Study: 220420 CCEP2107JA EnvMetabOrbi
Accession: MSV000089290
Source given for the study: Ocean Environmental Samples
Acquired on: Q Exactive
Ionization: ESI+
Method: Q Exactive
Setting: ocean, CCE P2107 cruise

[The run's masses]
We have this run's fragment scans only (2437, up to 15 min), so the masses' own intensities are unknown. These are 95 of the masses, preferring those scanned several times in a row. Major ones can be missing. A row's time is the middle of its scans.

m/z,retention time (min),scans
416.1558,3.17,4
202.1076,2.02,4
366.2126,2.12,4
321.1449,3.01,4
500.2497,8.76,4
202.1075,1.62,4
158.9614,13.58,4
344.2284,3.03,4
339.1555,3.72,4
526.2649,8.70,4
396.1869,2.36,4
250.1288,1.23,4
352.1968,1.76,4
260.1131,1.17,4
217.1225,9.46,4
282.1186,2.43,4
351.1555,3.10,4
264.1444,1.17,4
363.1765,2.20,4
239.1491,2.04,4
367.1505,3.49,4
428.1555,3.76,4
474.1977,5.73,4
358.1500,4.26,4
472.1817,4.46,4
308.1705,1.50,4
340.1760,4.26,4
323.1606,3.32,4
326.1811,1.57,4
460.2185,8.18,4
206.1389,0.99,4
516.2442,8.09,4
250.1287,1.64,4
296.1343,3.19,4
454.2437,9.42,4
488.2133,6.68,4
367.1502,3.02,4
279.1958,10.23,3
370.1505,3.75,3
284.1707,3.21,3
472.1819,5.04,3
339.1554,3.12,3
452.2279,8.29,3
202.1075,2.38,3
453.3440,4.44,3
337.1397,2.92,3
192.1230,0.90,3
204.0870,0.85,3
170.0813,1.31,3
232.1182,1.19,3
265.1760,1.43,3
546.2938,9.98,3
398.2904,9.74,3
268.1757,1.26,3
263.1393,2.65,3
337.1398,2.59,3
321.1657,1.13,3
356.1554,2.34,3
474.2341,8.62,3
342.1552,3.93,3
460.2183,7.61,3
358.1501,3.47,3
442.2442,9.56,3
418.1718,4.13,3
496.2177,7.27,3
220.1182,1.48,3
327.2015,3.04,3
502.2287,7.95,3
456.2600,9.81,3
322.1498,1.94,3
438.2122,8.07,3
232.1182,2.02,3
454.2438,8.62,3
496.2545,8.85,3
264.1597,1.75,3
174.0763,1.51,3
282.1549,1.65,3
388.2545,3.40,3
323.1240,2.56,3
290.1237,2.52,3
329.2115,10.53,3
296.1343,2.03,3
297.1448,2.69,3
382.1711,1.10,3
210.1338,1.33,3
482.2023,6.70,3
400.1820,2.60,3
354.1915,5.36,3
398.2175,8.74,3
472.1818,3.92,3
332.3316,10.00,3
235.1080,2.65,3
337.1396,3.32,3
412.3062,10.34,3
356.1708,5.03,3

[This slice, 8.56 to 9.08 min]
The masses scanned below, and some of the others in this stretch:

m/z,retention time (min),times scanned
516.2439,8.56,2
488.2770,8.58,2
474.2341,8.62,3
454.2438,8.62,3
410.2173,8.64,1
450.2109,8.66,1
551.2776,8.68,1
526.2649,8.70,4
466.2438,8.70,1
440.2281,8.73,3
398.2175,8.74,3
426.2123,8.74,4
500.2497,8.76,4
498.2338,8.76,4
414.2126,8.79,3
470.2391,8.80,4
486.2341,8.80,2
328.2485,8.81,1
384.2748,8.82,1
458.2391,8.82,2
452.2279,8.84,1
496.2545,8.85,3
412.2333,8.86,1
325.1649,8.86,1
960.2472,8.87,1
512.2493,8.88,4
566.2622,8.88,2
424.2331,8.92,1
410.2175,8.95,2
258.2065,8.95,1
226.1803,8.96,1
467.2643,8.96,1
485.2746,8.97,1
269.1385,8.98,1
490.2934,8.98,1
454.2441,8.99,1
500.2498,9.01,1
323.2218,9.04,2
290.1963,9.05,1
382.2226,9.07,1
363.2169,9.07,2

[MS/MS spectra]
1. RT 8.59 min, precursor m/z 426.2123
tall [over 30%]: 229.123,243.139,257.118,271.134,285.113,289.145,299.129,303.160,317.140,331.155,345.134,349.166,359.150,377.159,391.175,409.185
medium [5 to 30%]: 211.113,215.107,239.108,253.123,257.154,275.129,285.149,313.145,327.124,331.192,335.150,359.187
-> C21H32NO8+; most likely C21H28O8 as [M+NH4]+. No structure assigned. Confidence 0.99.
Peak formulas, by exact mass:
- m/z 409.185 C21H29O8+ (loss of NH3)
- m/z 391.175 C21H27O7+ (loss of H2O + NH3)
- m/z 377.159 C20H25O7+
- m/z 359.150 C20H23O6+
- m/z 349.166 C19H25O6+ (loss of C2H7NO2)
- m/z 345.134 C19H21O6+
- m/z 335.150 C18H23O6+ (loss of C3H9NO2)
- m/z 331.192 C20H27O4+ (loss of CH5NO4)
- m/z 331.155 C19H23O5+
- m/z 327.124 C19H19O5+
- m/z 317.140 C18H21O5+
- m/z 313.145 C19H21O4+
- m/z 303.160 C18H23O4+
- m/z 299.129 C18H19O4+
- m/z 289.145 C17H21O4+
- m/z 285.149 C18H21O3+
- m/z 275.129 C16H19O4+
- m/z 257.154 C17H21O2+
- m/z 243.139 C16H19O2+
- m/z 229.123 C15H17O2+
- m/z 215.107 C14H15O2+
- m/z 211.113 C15H15O+

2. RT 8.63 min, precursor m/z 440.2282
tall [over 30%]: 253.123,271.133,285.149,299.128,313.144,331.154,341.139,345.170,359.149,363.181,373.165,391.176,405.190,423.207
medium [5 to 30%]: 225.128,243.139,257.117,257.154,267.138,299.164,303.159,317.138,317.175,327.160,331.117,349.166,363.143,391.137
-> C22H34NO8+; most likely C22H30O8 as [M+NH4]+. No structure assigned. Confidence 0.98.
Peak formulas, by exact mass:
- m/z 405.190 C22H29O7+ (loss of H2O + NH3)
- m/z 391.176 C21H27O7+
- m/z 373.165 C21H25O6+
- m/z 363.181 C20H27O6+ (loss of C2H7NO2)
- m/z 363.143 C19H23O7+
- m/z 359.149 C20H23O6+
- m/z 349.166 C19H25O6+ (loss of C3H9NO2)
- m/z 345.170 C20H25O5+
- m/z 341.139 C20H21O5+
- m/z 331.154 C19H23O5+
- m/z 327.160 C20H23O4+
- m/z 317.175 C19H25O4+
- m/z 313.144 C19H21O4+
- m/z 303.159 C18H23O4+
- m/z 299.164 C19H23O3+
- m/z 257.154 C17H21O2+
- m/z 243.139 C16H19O2+
- m/z 225.128 C16H17O+

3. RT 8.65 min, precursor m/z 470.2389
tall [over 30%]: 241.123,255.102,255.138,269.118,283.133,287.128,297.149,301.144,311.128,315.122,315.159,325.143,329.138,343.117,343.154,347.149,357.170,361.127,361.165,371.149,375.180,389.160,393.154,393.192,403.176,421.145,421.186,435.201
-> C23H36NO9+; most likely C23H32O9 as [M+NH4]+. No structure assigned. Confidence 0.99.
Peak formulas, by exact mass:
- m/z 435.201 C23H31O8+ (loss of H2O + NH3)
- m/z 421.186 C22H29O8+
- m/z 403.176 C22H27O7+
- m/z 393.192 C21H29O7+ (loss of C2H7NO2)
- m/z 393.154 C20H25O8+
- m/z 389.160 C21H25O7+
- m/z 375.180 C21H27O6+
- m/z 371.149 C21H23O6+
- m/z 361.165 C20H25O6+
- m/z 357.170 C21H25O5+
- m/z 343.154 C20H23O5+
- m/z 325.143 C20H21O4+
- m/z 255.138 C17H19O2+
- m/z 255.102 C16H15O3+
- m/z 241.123 C16H17O2+

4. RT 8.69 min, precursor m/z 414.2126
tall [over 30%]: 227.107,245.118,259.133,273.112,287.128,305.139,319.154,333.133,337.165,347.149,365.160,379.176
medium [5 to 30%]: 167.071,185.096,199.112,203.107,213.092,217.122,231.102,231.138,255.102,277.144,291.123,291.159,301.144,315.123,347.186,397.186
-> C20H32NO8+; most likely C20H28O8 as [M+NH4]+. No structure assigned. Confidence 0.99.
Peak formulas, by exact mass:
- m/z 397.186 C20H29O8+ (loss of NH3)
- m/z 379.176 C20H27O7+ (loss of H2O + NH3)
- m/z 365.160 C19H25O7+
- m/z 347.149 C19H23O6+
- m/z 337.165 C18H25O6+ (loss of C2H7NO2)
- m/z 333.133 C18H21O6+
- m/z 319.154 C18H23O5+
- m/z 315.123 C18H19O5+
- m/z 305.139 C17H21O5+
- m/z 301.144 C18H21O4+
- m/z 291.159 C17H23O4+
- m/z 287.128 C17H19O4+
- m/z 277.144 C16H21O4+
- m/z 231.138 C15H19O2+
- m/z 227.107 C15H15O2+
- m/z 217.122 C14H17O2+
- m/z 213.092 C14H13O2+
- m/z 203.107 C13H15O2+
- m/z 199.112 C14H15O+
- m/z 185.096 C13H13O+
- m/z 167.071 C9H11O3+

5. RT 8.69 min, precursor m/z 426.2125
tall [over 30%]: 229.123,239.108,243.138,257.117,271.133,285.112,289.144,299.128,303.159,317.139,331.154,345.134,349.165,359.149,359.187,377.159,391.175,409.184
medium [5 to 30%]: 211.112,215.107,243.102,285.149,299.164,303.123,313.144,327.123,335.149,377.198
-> C21H32NO8+; most likely C21H28O8 as [M+NH4]+. No structure assigned. Confidence 0.99.
Peak formulas, by exact mass:
- m/z 391.175 C21H27O7+ (loss of H2O + NH3)
- m/z 377.159 C20H25O7+
- m/z 359.149 C20H23O6+
- m/z 349.165 C19H25O6+ (loss of C2H7NO2)
- m/z 345.134 C19H21O6+
- m/z 335.149 C18H23O6+ (loss of C3H9NO2)
- m/z 331.154 C19H23O5+
- m/z 327.123 C19H19O5+
- m/z 317.139 C18H21O5+
- m/z 313.144 C19H21O4+
- m/z 303.159 C18H23O4+
- m/z 299.164 C19H23O3+
- m/z 299.128 C18H19O4+
- m/z 289.144 C17H21O4+
- m/z 285.149 C18H21O3+
- m/z 243.138 C16H19O2+
- m/z 229.123 C15H17O2+
- m/z 215.107 C14H15O2+
- m/z 211.112 C15H15O+

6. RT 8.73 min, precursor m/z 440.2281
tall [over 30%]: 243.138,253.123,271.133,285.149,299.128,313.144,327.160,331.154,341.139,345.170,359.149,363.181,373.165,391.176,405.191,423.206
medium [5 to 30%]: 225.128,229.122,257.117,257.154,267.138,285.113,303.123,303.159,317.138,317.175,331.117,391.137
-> C22H34NO8+; most likely C22H30O8 as [M+NH4]+. No structure assigned. Confidence 0.99.
Peak formulas, by exact mass:
- m/z 405.191 C22H29O7+ (loss of H2O + NH3)
- m/z 391.176 C21H27O7+
- m/z 373.165 C21H25O6+
- m/z 363.181 C20H27O6+ (loss of C2H7NO2)
- m/z 359.149 C20H23O6+
- m/z 345.170 C20H25O5+
- m/z 341.139 C20H21O5+
- m/z 331.154 C19H23O5+
- m/z 327.160 C20H23O4+
- m/z 317.175 C19H25O4+
- m/z 313.144 C19H21O4+
- m/z 303.159 C18H23O4+
- m/z 257.154 C17H21O2+
- m/z 243.138 C16H19O2+
- m/z 229.122 C15H17O2+
- m/z 225.128 C16H17O+

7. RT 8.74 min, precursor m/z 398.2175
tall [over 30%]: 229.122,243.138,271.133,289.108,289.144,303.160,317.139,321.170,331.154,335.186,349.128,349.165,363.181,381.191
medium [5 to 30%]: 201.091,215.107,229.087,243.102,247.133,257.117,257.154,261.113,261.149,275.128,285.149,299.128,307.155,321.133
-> C20H32NO7+; most likely C20H28O7 as [M+NH4]+. No structure assigned. Confidence 0.97.
Peak formulas, by exact mass:
- m/z 381.191 C20H29O7+ (loss of NH3)
- m/z 363.181 C20H27O6+ (loss of H2O + NH3)
- m/z 349.165 C19H25O6+
- m/z 335.186 C19H27O5+ (loss of CH5NO2)
- m/z 331.154 C19H23O5+
- m/z 321.170 C18H25O5+ (loss of C2H7NO2)
- m/z 321.133 C17H21O6+
- m/z 317.139 C18H21O5+
- m/z 307.155 C17H23O5+ (loss of C3H9NO2)
- m/z 303.160 C18H23O4+
- m/z 299.128 C18H19O4+
- m/z 289.144 C17H21O4+
- m/z 285.149 C18H21O3+
- m/z 271.133 C17H19O3+
- m/z 261.149 C16H21O3+
- m/z 257.154 C17H21O2+
- m/z 247.133 C15H19O3+
- m/z 215.107 C14H15O2+
- m/z 201.091 C13H13O2+

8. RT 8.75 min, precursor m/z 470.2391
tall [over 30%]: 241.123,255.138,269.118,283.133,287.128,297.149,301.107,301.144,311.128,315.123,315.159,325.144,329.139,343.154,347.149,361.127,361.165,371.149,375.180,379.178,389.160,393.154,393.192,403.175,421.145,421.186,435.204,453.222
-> The ion is C23H36NO9+. Confidence 0.99.
Peak formulas, by exact mass:
- m/z 421.186 C22H29O8+
- m/z 403.175 C22H27O7+
- m/z 393.192 C21H29O7+ (loss of C2H7NO2)
- m/z 393.154 C20H25O8+
- m/z 389.160 C21H25O7+
- m/z 379.178 C23H25NO4+•
- m/z 375.180 C21H27O6+
- m/z 371.149 C21H23O6+
- m/z 361.165 C20H25O6+
- m/z 343.154 C20H23O5+
- m/z 325.144 C20H21O4+
- m/z 255.138 C17H19O2+
- m/z 241.123 C16H17O2+

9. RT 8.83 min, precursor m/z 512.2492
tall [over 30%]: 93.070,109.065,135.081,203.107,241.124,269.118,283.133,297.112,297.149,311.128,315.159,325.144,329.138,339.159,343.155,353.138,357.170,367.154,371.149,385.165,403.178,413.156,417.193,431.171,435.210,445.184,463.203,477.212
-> Best ion formula, uncertain: C25H38NO10+.

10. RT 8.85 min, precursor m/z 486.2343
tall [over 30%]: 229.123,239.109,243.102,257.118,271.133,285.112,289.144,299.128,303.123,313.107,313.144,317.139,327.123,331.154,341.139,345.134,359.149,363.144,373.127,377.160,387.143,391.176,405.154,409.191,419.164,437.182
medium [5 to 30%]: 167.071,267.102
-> C23H36NO10+; most likely C23H32O10 as [M+NH4]+. No structure assigned.

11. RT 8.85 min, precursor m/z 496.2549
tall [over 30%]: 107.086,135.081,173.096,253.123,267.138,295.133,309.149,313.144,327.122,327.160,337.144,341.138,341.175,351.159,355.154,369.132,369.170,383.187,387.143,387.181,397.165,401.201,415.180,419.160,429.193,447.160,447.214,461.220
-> Best ion formula, uncertain: C25H38NO9+.

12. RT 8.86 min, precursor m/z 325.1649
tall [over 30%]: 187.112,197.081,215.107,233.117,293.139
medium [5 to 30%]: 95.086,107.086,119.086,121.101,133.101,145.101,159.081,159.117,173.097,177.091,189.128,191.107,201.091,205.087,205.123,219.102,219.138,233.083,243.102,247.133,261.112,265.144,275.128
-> C17H25O6+; most likely C17H24O6 as [M+H]+. No structure assigned. Confidence 0.89.
Peak formulas, by exact mass:
- m/z 293.139 C16H21O5+ (loss of CH4O)
- m/z 275.128 C16H19O4+
- m/z 265.144 C15H21O4+ (loss of C2H4O2)
- m/z 261.112 C15H17O4+
- m/z 247.133 C15H19O3+ (loss of C2H6O3)
- m/z 243.102 C15H15O3+
- m/z 233.117 C14H17O3+ (loss of C3H8O3)
- m/z 219.138 C14H19O2+
- m/z 219.102 C13H15O3+
- m/z 215.107 C14H15O2+
- m/z 205.123 C13H17O2+
- m/z 205.087 C12H13O3+
- m/z 197.081 C10H13O4+
- m/z 191.107 C12H15O2+
- m/z 189.128 C13H17O+
- m/z 187.112 C13H15O+
- m/z 177.091 C11H13O2+
- m/z 173.097 C12H13O+
- m/z 159.117 C12H15+
- m/z 159.081 C11H11O+
- m/z 145.101 C11H13+
- m/z 133.101 C10H13+
- m/z 121.101 C9H13+
- m/z 119.086 C9H11+
- m/z 107.086 C8H11+
- m/z 95.086 C7H11+

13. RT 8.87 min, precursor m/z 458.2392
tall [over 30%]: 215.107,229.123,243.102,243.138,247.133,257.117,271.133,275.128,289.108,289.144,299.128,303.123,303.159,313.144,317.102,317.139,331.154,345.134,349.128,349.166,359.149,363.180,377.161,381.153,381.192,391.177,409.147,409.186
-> Probably not a sample metabolite as such: calcium adduct ion, CaC17H39N4O6Na+. Confidence 0.77.

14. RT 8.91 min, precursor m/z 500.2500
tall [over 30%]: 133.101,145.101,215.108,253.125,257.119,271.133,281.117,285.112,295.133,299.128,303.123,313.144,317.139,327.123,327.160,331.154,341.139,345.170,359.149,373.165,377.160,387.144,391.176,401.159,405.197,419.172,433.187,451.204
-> Best ion formula, uncertain: C24H38NO10+.

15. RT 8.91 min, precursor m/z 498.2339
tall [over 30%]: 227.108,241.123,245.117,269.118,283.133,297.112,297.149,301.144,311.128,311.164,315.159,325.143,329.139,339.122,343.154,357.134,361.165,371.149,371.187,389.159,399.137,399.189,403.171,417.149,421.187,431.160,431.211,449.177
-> Best ion formula, uncertain: C24H36NO10+.

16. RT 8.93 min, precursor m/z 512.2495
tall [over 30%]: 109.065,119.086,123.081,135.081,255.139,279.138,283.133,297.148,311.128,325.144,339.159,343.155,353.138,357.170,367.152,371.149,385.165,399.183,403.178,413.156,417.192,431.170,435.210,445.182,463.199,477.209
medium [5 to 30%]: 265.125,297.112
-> Best ion formula, uncertain: C25H38NO10+.

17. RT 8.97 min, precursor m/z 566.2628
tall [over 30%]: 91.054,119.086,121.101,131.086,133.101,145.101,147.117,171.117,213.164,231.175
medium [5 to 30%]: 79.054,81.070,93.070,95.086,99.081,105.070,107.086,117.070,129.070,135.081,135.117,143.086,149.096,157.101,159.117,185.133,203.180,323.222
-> Tentatively the lipid SQMG 16:4 (C25H40O11S, [M+NH4]+). Confidence 0.56.
Peak formulas, by exact mass:
- m/z 323.222 C19H31O4+
- m/z 231.175 C16H23O+
- m/z 213.164 C16H21+
- m/z 203.180 C15H23+
- m/z 185.133 C14H17+
- m/z 171.117 C13H15+
- m/z 159.117 C12H15+
- m/z 157.101 C12H13+
- m/z 149.096 C10H13O+
- m/z 147.117 C11H15+
- m/z 145.101 C11H13+
- m/z 143.086 C11H11+
- m/z 135.117 C10H15+
- m/z 135.081 C9H11O+
- m/z 133.101 C10H13+
- m/z 131.086 C10H11+
- m/z 129.070 C10H9+
- m/z 121.101 C9H13+
- m/z 119.086 C9H11+
- m/z 117.070 C9H9+
- m/z 107.086 C8H11+
- m/z 105.070 C8H9+
- m/z 99.081 C6H11O+
- m/z 95.086 C7H11+
- m/z 93.070 C7H9+
- m/z 91.054 C7H7+
- m/z 81.070 C6H9+
- m/z 79.054 C6H7+

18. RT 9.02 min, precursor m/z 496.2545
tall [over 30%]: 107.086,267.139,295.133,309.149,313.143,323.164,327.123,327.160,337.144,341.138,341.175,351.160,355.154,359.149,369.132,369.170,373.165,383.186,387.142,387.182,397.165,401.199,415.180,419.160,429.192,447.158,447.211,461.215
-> The ion is C25H38NO9+.

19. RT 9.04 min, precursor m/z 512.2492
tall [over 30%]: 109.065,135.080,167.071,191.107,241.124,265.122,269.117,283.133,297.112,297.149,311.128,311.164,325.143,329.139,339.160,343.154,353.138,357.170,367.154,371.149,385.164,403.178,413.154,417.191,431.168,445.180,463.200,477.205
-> The ion is C25H38NO10+. This scan alone may not settle the call.

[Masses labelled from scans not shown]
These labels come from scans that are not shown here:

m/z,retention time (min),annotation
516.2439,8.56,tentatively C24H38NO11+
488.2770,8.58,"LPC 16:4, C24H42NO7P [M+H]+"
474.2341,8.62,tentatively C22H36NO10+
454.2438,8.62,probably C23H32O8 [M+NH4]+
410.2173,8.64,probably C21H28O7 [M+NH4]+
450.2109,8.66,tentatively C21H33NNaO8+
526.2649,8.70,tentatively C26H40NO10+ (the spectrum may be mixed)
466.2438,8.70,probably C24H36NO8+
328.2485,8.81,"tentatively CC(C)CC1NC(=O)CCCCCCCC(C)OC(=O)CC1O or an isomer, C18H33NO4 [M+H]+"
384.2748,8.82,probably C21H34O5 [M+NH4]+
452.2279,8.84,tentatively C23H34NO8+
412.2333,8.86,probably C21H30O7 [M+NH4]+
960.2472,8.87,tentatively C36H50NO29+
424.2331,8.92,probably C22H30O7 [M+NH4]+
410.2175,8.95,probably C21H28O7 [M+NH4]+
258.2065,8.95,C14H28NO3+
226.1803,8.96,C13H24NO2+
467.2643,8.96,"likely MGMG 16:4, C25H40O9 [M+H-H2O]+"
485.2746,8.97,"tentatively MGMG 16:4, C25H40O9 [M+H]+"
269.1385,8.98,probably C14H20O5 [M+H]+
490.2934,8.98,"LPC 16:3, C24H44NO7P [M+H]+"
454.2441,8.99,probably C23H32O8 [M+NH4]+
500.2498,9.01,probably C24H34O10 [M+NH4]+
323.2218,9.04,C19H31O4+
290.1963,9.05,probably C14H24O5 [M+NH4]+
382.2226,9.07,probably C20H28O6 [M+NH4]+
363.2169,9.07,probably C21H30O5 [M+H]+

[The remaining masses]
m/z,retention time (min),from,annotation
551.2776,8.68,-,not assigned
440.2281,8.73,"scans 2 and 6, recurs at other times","probably C22H30O8 [M+NH4]+ (perhaps background, or a peak's tail)"
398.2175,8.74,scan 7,probably C20H28O7 [M+NH4]+
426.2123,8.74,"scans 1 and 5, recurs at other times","probably C21H28O8 [M+NH4]+ (perhaps background, or a peak's tail)"
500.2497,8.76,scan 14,tentatively C24H38NO10+
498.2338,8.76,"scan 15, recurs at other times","tentatively C24H36NO10+ (perhaps background, or a peak's tail)"
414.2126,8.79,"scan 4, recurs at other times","probably C20H28O8 [M+NH4]+ (perhaps background, or a peak's tail)"
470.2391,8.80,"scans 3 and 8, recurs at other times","probably C23H32O9 [M+NH4]+ (perhaps background, or a peak's tail)"
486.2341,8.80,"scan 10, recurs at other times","probably C23H32O10 [M+NH4]+ (perhaps background, or a peak's tail)"
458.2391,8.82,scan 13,probably a calcium adduct ion
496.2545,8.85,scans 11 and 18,tentatively C25H38NO9+
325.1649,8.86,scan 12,probably C17H24O6 [M+H]+
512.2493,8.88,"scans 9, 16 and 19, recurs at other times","tentatively C25H38NO10+ (perhaps background, or a peak's tail)"
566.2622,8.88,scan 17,"tentatively SQMG 16:4, C25H40O11S [M+NH4]+"